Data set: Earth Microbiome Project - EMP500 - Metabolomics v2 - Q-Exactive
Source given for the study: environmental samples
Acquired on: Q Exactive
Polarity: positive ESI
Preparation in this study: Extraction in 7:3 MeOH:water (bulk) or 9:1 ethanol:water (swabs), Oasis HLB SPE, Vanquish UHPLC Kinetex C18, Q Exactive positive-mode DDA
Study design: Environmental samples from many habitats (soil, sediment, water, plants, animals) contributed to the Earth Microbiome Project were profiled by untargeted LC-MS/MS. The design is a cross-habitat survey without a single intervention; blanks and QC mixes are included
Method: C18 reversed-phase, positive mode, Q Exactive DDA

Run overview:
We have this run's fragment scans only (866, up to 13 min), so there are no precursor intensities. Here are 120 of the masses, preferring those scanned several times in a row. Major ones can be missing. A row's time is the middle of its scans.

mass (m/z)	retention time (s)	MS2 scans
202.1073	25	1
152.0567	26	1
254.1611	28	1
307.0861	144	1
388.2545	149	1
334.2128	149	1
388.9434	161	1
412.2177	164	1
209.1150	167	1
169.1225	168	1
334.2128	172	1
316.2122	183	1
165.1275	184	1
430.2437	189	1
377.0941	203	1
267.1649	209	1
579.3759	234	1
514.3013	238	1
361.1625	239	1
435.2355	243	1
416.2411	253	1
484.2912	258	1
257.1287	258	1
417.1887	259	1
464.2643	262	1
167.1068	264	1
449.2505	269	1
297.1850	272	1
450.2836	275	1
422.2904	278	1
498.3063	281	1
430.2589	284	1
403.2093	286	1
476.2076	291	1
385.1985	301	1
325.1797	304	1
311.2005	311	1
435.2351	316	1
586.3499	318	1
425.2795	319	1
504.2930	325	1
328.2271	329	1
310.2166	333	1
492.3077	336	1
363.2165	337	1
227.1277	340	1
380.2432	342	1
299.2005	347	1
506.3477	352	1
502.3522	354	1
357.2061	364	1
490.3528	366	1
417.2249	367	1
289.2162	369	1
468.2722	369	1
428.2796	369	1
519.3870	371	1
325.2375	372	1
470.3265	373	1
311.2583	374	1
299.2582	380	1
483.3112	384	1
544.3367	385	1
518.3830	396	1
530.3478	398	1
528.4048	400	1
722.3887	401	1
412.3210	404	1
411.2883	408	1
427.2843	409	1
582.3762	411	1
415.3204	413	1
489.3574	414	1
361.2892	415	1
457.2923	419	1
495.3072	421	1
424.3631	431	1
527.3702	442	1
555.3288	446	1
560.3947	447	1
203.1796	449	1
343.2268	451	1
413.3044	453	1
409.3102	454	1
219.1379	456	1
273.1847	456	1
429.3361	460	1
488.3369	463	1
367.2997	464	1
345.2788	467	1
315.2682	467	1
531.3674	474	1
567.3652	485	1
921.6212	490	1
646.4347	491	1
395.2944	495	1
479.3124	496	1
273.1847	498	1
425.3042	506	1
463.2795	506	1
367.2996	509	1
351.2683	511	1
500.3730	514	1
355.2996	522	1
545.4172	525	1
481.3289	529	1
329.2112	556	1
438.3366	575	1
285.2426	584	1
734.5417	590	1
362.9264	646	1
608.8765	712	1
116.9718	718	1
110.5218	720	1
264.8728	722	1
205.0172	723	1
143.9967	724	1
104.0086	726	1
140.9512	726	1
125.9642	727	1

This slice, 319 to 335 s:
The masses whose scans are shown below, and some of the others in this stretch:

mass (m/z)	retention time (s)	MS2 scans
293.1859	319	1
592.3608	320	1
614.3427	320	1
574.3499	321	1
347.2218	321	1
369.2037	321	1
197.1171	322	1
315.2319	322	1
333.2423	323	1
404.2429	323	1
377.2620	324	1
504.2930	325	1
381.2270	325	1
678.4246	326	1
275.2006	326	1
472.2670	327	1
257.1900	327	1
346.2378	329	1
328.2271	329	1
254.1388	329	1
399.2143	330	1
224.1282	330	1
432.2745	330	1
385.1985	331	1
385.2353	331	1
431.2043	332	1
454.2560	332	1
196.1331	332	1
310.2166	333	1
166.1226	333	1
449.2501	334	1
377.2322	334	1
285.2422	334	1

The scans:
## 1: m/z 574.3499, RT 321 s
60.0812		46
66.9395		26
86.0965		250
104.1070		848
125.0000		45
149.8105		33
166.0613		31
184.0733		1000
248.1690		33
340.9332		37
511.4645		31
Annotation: Tentative composition C29H53NO8P+.
Peaks: 184.0733 C5H15NO4P+; 125.0000 C2H6O4P+; 104.1070 C5H14NO+; 86.0965 C5H12N+; 60.0812 C3H10N+

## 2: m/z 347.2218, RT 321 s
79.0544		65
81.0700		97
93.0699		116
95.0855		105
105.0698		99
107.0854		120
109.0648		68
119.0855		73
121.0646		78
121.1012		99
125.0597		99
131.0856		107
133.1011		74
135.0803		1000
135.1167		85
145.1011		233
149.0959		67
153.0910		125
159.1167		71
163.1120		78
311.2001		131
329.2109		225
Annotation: Ion formula C21H31O4+; adduct and structure open. Estimated probability 1.00.
Peaks: 329.2109 C21H29O3+; 311.2001 C21H27O2+; 163.1120 C11H15O+; 159.1167 C12H15+; 153.0910 C9H13O2+; 149.0959 C10H13O+; 145.1011 C11H13+; 135.1167 C10H15+; 135.0803 C9H11O+; 131.0856 C10H11+; 125.0597 C7H9O2+; 121.0646 C8H9O+; 119.0855 C9H11+; 109.0648 C7H9O+; 107.0854 C8H11+; 105.0698 C8H9+; 95.0855 C7H11+; 93.0699 C7H9+; 81.0700 C6H9+; 79.0544 C6H7+

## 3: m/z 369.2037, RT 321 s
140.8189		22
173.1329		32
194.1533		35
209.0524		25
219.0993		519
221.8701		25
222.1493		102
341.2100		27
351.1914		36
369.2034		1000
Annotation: Ion C21H30NaO4+, likely [M+Na]+ of C21H30O4; structure open. This ion alone may not settle the call. Estimated probability 0.78.
Peaks: 369.2034 C21H30NaO4+ (precursor); 341.2100 C20H30NaO3+; 219.0993 C11H16NaO3+; 173.1329 C13H17+

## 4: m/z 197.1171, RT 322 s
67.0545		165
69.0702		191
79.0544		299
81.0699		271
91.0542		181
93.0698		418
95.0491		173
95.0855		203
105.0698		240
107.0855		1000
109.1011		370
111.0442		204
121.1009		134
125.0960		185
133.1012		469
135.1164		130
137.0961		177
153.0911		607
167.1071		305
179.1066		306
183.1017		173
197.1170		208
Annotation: Ion formula C11H17O3+; adduct and structure open. Estimated probability 1.00.
Peaks: 197.1170 C11H17O3+ (precursor); 183.1017 C10H15O3+; 179.1066 C11H15O2+; 167.1071 C10H15O2+; 153.0911 C9H13O2+; 137.0961 C9H13O+; 135.1164 C10H15+; 125.0960 C8H13O+; 111.0442 C6H7O2+; 109.1011 C8H13+; 107.0855 C8H11+; 105.0698 C8H9+; 95.0855 C7H11+; 95.0491 C6H7O+; 93.0698 C7H9+; 91.0542 C7H7+; 81.0699 C6H9+; 79.0544 C6H7+; 69.0702 C5H9+; 67.0545 C5H7+

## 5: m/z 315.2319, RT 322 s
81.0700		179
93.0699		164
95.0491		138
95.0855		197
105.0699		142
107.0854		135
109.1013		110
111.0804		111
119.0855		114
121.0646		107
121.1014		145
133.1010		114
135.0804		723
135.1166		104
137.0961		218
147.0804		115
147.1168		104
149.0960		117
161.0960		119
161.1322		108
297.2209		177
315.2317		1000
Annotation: Ion formula C21H31O2+; adduct and structure open. Estimated probability 1.00.
Peaks: 315.2317 C21H31O2+ (precursor); 297.2209 C21H29O+; 161.1322 C12H17+; 161.0960 C11H13O+; 149.0960 C10H13O+; 147.1168 C11H15+; 147.0804 C10H11O+; 137.0961 C9H13O+; 135.1166 C10H15+; 135.0804 C9H11O+; 121.0646 C8H9O+; 119.0855 C9H11+; 111.0804 C7H11O+; 109.1013 C8H13+; 107.0854 C8H11+; 105.0699 C8H9+; 95.0855 C7H11+; 95.0491 C6H7O+; 93.0699 C7H9+; 81.0700 C6H9+

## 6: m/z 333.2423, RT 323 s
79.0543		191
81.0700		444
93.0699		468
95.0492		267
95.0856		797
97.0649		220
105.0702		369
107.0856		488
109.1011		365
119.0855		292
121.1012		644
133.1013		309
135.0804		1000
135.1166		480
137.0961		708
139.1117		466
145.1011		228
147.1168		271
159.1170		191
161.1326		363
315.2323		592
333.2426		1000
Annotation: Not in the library, but it fragments like FA 18:4 offset by +56.0262 = +C3H4O. (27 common, 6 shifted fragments) Ion C21H33O3+, neutral C21H32O3. The link is tentative.
Peaks: 333.2426 C21H33O3+ (precursor); 315.2323 C21H31O2+; 161.1326 C12H17+; 147.1168 C11H15+; 145.1011 C11H13+; 139.1117 C9H15O+; 137.0961 C9H13O+; 135.1166 C10H15+; 135.0804 C9H11O+; 119.0855 C9H11+; 109.1011 C8H13+; 107.0856 C8H11+; 105.0702 C8H9+; 97.0649 C6H9O+; 95.0856 C7H11+; 95.0492 C6H7O+; 93.0699 C7H9+; 81.0700 C6H9+; 79.0543 C6H7+

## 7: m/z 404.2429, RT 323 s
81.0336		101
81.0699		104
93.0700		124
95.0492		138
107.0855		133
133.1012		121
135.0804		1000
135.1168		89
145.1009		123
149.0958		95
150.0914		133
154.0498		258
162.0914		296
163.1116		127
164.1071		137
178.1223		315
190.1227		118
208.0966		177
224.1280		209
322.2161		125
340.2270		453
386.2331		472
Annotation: Ion C23H34NO5+, likely [M+H]+ of C23H33NO5; structure open. Estimated probability 0.95.
Peaks: 386.2331 C23H32NO4+; 340.2270 C22H30NO2+; 322.2161 C22H28NO+; 224.1280 C12H18NO3+; 208.0966 C11H14NO3+; 190.1227 C12H16NO+; 178.1223 C11H16NO+; 164.1071 C10H14NO+; 163.1116 C11H15O+; 162.0914 C10H12NO+; 154.0498 C7H8NO3+; 150.0914 C9H12NO+; 149.0958 C10H13O+; 145.1009 C11H13+; 135.1168 C10H15+; 135.0804 C9H11O+; 107.0855 C8H11+; 95.0492 C6H7O+; 93.0700 C7H9+; 81.0699 C6H9+; 81.0336 C5H5O+

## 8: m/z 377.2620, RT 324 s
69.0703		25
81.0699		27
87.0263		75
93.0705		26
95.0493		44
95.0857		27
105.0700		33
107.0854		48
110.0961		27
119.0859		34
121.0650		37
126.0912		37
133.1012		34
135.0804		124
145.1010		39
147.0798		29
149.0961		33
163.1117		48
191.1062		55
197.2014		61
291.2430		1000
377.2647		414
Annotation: Formula candidates: C22H37N2OS+ 0.62. If right, neutral C22H36N2OS, [M+H]+. Under C22H37N2OS+: fragment formulas: 291.2430 C18H31N2O+, 197.2014 C12H25N2+, 163.1117 C11H15O+, 135.0804 C9H11O+, 107.0854 C8H11+, 95.0493 C6H7O+, 87.0263 C4H7S+.

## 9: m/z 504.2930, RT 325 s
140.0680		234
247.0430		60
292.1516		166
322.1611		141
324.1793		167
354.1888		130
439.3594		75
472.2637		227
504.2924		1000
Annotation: Tentative composition C26H43NNaO7+. Estimated probability 0.75.
Peaks: 504.2924 C26H43NNaO7+ (precursor); 354.1888 C16H29NNaO6+; 292.1516 C14H23NNaO4+; 140.0680 C5H11NNaO2+

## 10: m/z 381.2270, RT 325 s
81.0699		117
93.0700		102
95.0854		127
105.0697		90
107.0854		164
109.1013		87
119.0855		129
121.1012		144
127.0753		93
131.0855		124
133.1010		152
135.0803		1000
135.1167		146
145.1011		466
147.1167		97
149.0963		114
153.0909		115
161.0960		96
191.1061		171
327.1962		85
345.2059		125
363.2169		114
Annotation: Ion formula C21H33O6+; adduct and structure open. Estimated probability 1.00.
Peaks: 363.2169 C21H31O5+; 345.2059 C21H29O4+; 327.1962 C21H27O3+; 191.1061 C12H15O2+; 161.0960 C11H13O+; 153.0909 C9H13O2+; 149.0963 C10H13O+; 147.1167 C11H15+; 145.1011 C11H13+; 135.1167 C10H15+; 135.0803 C9H11O+; 131.0855 C10H11+; 127.0753 C7H11O2+; 119.0855 C9H11+; 109.1013 C8H13+; 107.0854 C8H11+; 105.0697 C8H9+; 95.0854 C7H11+; 93.0700 C7H9+; 81.0699 C6H9+

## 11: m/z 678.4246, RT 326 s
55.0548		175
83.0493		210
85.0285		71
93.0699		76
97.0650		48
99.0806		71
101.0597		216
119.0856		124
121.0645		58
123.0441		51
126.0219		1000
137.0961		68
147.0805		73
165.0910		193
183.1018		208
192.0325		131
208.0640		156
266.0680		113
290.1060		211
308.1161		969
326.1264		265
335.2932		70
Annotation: Tentative composition C34H64NO10S+. Estimated probability 0.65.
Peaks: 335.2932 C22H39O2+; 326.1264 C12H24NO7S+; 308.1161 C12H22NO6S+; 290.1060 C12H20NO5S+; 208.0640 C7H14NO4S+; 192.0325 C6H10NO4S+; 183.1018 C10H15O3+; 165.0910 C10H13O2+; 147.0805 C10H11O+; 137.0961 C9H13O+; 126.0219 C2H8NO3S+; 123.0441 C7H7O2+; 121.0645 C8H9O+; 119.0856 C9H11+; 101.0597 C5H9O2+; 99.0806 C6H11O+; 97.0650 C6H9O+; 93.0699 C7H9+; 85.0285 C4H5O2+; 83.0493 C5H7O+; 55.0548 C4H7+

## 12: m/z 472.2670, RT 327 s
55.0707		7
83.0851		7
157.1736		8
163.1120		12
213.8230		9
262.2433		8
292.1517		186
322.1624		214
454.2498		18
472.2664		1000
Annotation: Tentative composition C25H39NNaO6+. Estimated probability 0.74.
Peaks: 472.2664 C25H39NNaO6+ (precursor); 322.1624 C15H25NNaO5+; 292.1517 C14H23NNaO4+; 163.1120 C11H15O+

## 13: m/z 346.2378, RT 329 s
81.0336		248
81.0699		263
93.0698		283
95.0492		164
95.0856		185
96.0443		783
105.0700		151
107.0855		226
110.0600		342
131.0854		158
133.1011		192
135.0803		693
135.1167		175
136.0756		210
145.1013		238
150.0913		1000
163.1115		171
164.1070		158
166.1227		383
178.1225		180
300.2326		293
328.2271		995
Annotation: Ion C21H32NO3+, likely [M+H]+ of C21H31NO3; structure open. Estimated probability 0.77.
Peaks: 328.2271 C21H30NO2+; 300.2326 C20H30NO+; 178.1225 C11H16NO+; 166.1227 C10H16NO+; 164.1070 C10H14NO+; 163.1115 C11H15O+; 150.0913 C9H12NO+; 145.1013 C11H13+; 136.0756 C8H10NO+; 135.1167 C10H15+; 135.0803 C9H11O+; 131.0854 C10H11+; 110.0600 C6H8NO+; 107.0855 C8H11+; 105.0700 C8H9+; 96.0443 C5H6NO+; 95.0856 C7H11+; 95.0492 C6H7O+; 93.0698 C7H9+; 81.0699 C6H9+; 81.0336 C5H5O+

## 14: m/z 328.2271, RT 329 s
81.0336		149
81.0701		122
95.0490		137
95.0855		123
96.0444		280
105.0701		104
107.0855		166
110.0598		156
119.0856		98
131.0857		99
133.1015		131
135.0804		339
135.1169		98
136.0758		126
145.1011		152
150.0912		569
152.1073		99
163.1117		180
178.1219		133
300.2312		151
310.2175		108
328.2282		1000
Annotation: Appears at about the same time as scan 13, and the two masses fit one molecule, C21H31NO3, as [M+H]+ there and [M+H-H2O]+ here. The ion is then C21H30NO2+.
Peaks: 328.2282 C21H30NO2+ (precursor); 310.2175 C21H28NO+; 300.2312 C20H30NO+; 178.1219 C11H16NO+; 163.1117 C11H15O+; 152.1073 C9H14NO+; 150.0912 C9H12NO+; 145.1011 C11H13+; 136.0758 C8H10NO+; 135.1169 C10H15+; 135.0804 C9H11O+; 131.0857 C10H11+; 119.0856 C9H11+; 110.0598 C6H8NO+; 107.0855 C8H11+; 105.0701 C8H9+; 96.0444 C5H6NO+; 95.0855 C7H11+; 95.0490 C6H7O+; 81.0701 C6H9+; 81.0336 C5H5O+

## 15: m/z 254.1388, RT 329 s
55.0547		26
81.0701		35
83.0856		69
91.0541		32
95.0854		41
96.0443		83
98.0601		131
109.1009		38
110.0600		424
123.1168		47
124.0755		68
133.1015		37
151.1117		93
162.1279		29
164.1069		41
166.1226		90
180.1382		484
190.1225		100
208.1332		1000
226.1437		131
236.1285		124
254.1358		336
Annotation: Ion formula C13H20NO4+; adduct and structure open. Estimated probability 1.00.
Peaks: 254.1358 C13H20NO4+ (precursor); 236.1285 C13H18NO3+; 226.1437 C12H20NO3+; 208.1332 C12H18NO2+; 190.1225 C12H16NO+; 180.1382 C11H18NO+; 166.1226 C10H16NO+; 164.1069 C10H14NO+; 151.1117 C10H15O+; 124.0755 C7H10NO+; 123.1168 C9H15+; 110.0600 C6H8NO+; 98.0601 C5H8NO+; 96.0443 C5H6NO+; 95.0854 C7H11+; 83.0856 C6H11+

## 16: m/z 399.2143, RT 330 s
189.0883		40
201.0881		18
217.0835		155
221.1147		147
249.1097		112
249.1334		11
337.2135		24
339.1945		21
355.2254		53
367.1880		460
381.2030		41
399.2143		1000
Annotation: Ion C22H32NaO5+, likely [M+Na]+ of C22H32O5; structure open. Estimated probability 0.98.
Peaks: 399.2143 C22H32NaO5+ (precursor); 381.2030 C22H30NaO4+; 367.1880 C21H28NaO4+; 355.2254 C21H32NaO3+; 339.1945 C22H27O3+; 337.2135 C21H30NaO2+; 249.1097 C12H18NaO4+; 221.1147 C11H18NaO3+; 217.0835 C11H14NaO3+; 189.0883 C10H14NaO2+

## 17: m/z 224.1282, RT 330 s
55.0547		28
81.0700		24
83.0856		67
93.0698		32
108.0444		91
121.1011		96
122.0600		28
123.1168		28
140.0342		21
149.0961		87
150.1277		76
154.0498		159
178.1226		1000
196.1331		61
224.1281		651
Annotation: Ion formula C12H18NO3+; adduct and structure open. Estimated probability 1.00.
Peaks: 224.1281 C12H18NO3+ (precursor); 196.1331 C11H18NO2+; 178.1226 C11H16NO+; 154.0498 C7H8NO3+; 150.1277 C10H16N+; 149.0961 C10H13O+; 108.0444 C6H6NO+; 83.0856 C6H11+

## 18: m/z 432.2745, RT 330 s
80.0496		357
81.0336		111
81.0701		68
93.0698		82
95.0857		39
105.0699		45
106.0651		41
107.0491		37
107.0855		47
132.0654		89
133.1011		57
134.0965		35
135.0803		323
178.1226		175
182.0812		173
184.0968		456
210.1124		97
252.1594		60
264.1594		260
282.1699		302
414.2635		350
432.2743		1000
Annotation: Ion formula C25H38NO5+; adduct and structure open. Estimated probability 0.94.
Peaks: 432.2743 C25H38NO5+ (precursor); 414.2635 C25H36NO4+; 282.1699 C15H24NO4+; 264.1594 C15H22NO3+; 252.1594 C14H22NO3+; 210.1124 C11H16NO3+; 184.0968 C9H14NO3+; 182.0812 C9H12NO3+; 178.1226 C11H16NO+; 135.0803 C9H11O+; 134.0965 C9H12N+; 132.0654 C5H10NO3+; 107.0855 C8H11+; 107.0491 C7H7O+; 106.0651 C7H8N+; 105.0699 C8H9+; 95.0857 C7H11+; 93.0698 C7H9+; 81.0701 C6H9+; 81.0336 C5H5O+; 80.0496 C5H6N+

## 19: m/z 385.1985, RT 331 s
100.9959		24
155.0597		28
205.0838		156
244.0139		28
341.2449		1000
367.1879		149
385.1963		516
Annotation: Tentative composition C21H30NaO5+.

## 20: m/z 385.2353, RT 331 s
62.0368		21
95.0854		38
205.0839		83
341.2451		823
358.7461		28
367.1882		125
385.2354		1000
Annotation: Ion formula C22H34NaO4+; adduct and structure open. Estimated probability 0.91.
Peaks: 385.2354 C22H34NaO4+ (precursor); 341.2451 C21H34NaO2+; 205.0839 C10H14NaO3+; 95.0854 C7H11+

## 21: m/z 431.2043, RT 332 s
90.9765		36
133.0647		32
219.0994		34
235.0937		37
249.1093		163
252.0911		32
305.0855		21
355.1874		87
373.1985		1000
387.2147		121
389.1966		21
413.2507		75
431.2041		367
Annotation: Tentative composition C22H32NaO7+. Estimated probability 0.70.
Peaks: 431.2041 C22H32NaO7+ (precursor); 387.2147 C21H32NaO5+; 373.1985 C20H30NaO5+; 355.1874 C20H28NaO4+; 249.1093 C12H18NaO4+

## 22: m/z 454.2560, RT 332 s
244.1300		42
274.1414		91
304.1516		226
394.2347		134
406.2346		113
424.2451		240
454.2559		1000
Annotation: Tentative composition C25H37NNaO5+. Estimated probability 0.78.
Peaks: 454.2559 C25H37NNaO5+ (precursor); 424.2451 C24H35NNaO4+; 406.2346 C24H33NNaO3+; 394.2347 C23H33NNaO3+; 304.1516 C15H23NNaO4+; 274.1414 C14H21NNaO3+; 244.1300 C13H19NNaO2+

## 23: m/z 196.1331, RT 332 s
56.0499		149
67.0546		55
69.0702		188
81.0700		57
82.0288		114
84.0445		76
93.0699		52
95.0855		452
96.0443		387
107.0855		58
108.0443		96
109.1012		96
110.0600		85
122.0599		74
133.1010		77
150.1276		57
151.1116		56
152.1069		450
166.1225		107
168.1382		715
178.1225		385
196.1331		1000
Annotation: Ion formula C11H18NO2+; adduct and structure open. Estimated probability 0.98.
Peaks: 196.1331 C11H18NO2+ (precursor); 178.1225 C11H16NO+; 168.1382 C10H18NO+; 166.1225 C10H16NO+; 152.1069 C9H14NO+; 151.1116 C10H15O+; 150.1276 C10H16N+; 122.0599 C7H8NO+; 110.0600 C6H8NO+; 109.1012 C8H13+; 108.0443 C6H6NO+; 107.0855 C8H11+; 96.0443 C5H6NO+; 95.0855 C7H11+; 93.0699 C7H9+; 84.0445 C4H6NO+; 82.0288 C4H4NO+; 81.0700 C6H9+; 69.0702 C5H9+; 67.0546 C5H7+; 56.0499 C3H6N+

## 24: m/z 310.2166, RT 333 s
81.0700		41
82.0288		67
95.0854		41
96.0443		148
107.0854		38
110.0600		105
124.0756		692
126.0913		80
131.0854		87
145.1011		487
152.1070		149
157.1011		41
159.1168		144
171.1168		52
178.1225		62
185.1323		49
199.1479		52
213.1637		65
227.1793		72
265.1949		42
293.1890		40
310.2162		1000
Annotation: Comes out with scan 13, and together they fit one molecule, C21H31NO3, as [M+H]+ there and [M+H-2H2O]+ here. That would make the ion C21H28NO+.
Peaks: 310.2162 C21H28NO+ (precursor); 293.1890 C21H25O+; 265.1949 C20H25+; 227.1793 C17H23+; 213.1637 C16H21+; 199.1479 C15H19+; 185.1323 C14H17+; 178.1225 C11H16NO+; 171.1168 C13H15+; 159.1168 C12H15+; 157.1011 C12H13+; 152.1070 C9H14NO+; 145.1011 C11H13+; 131.0854 C10H11+; 126.0913 C7H12NO+; 124.0756 C7H10NO+; 110.0600 C6H8NO+; 107.0854 C8H11+; 96.0443 C5H6NO+; 95.0854 C7H11+; 82.0288 C4H4NO+; 81.0700 C6H9+

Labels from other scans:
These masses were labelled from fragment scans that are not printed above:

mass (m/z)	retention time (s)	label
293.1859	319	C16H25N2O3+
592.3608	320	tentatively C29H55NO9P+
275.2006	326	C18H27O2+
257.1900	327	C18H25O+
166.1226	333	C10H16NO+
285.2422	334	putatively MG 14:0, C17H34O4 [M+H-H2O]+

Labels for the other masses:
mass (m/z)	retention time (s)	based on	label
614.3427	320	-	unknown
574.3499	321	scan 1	tentatively C29H53NO8P+
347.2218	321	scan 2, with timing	probably [M+H]+ of the molecule that gives 369.2037 (C21H30O4)
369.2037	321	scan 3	probably C21H30O4 [M+Na]+
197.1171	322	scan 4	C11H17O3+
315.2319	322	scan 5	C21H31O2+
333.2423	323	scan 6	C21H33O3+
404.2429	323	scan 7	probably C23H33NO5 [M+H]+
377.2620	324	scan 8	unknown
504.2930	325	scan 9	tentatively C26H43NNaO7+
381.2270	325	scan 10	C21H33O6+
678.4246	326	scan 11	tentatively C34H64NO10S+
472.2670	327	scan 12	tentatively C25H39NNaO6+
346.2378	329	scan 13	probably C21H31NO3 [M+H]+
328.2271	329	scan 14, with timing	probably [M+H-H2O]+ of the molecule that gives 346.2378 (C21H31NO3)
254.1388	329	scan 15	C13H20NO4+
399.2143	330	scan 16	probably C22H32O5 [M+Na]+
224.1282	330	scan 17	C12H18NO3+
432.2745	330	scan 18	C25H38NO5+
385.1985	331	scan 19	tentatively C21H30NaO5+
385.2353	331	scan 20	C22H34NaO4+
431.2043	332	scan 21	tentatively C22H32NaO7+
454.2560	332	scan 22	tentatively C25H37NNaO5+
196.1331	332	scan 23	C11H18NO2+
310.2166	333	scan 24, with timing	probably [M+H-2H2O]+ of the molecule that gives 346.2378 (C21H31NO3)
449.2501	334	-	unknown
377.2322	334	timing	probably [M+H]+ of the molecule that gives 399.2143 (C22H32O5)

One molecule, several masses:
- At 321 s, 2 masses probably come from one molecule, C21H30O4: 369.2037 [M+Na]+ and 347.2218 [M+H]+.
- At 329 s, 3 masses probably come from one molecule, C21H31NO3: 346.2378 [M+H]+, 328.2271 [M+H-H2O]+ and 310.2166 [M+H-2H2O]+.
- At 330 s, 2 masses probably come from one molecule, C22H32O5: 399.2143 [M+Na]+ and 377.2322 [M+H]+.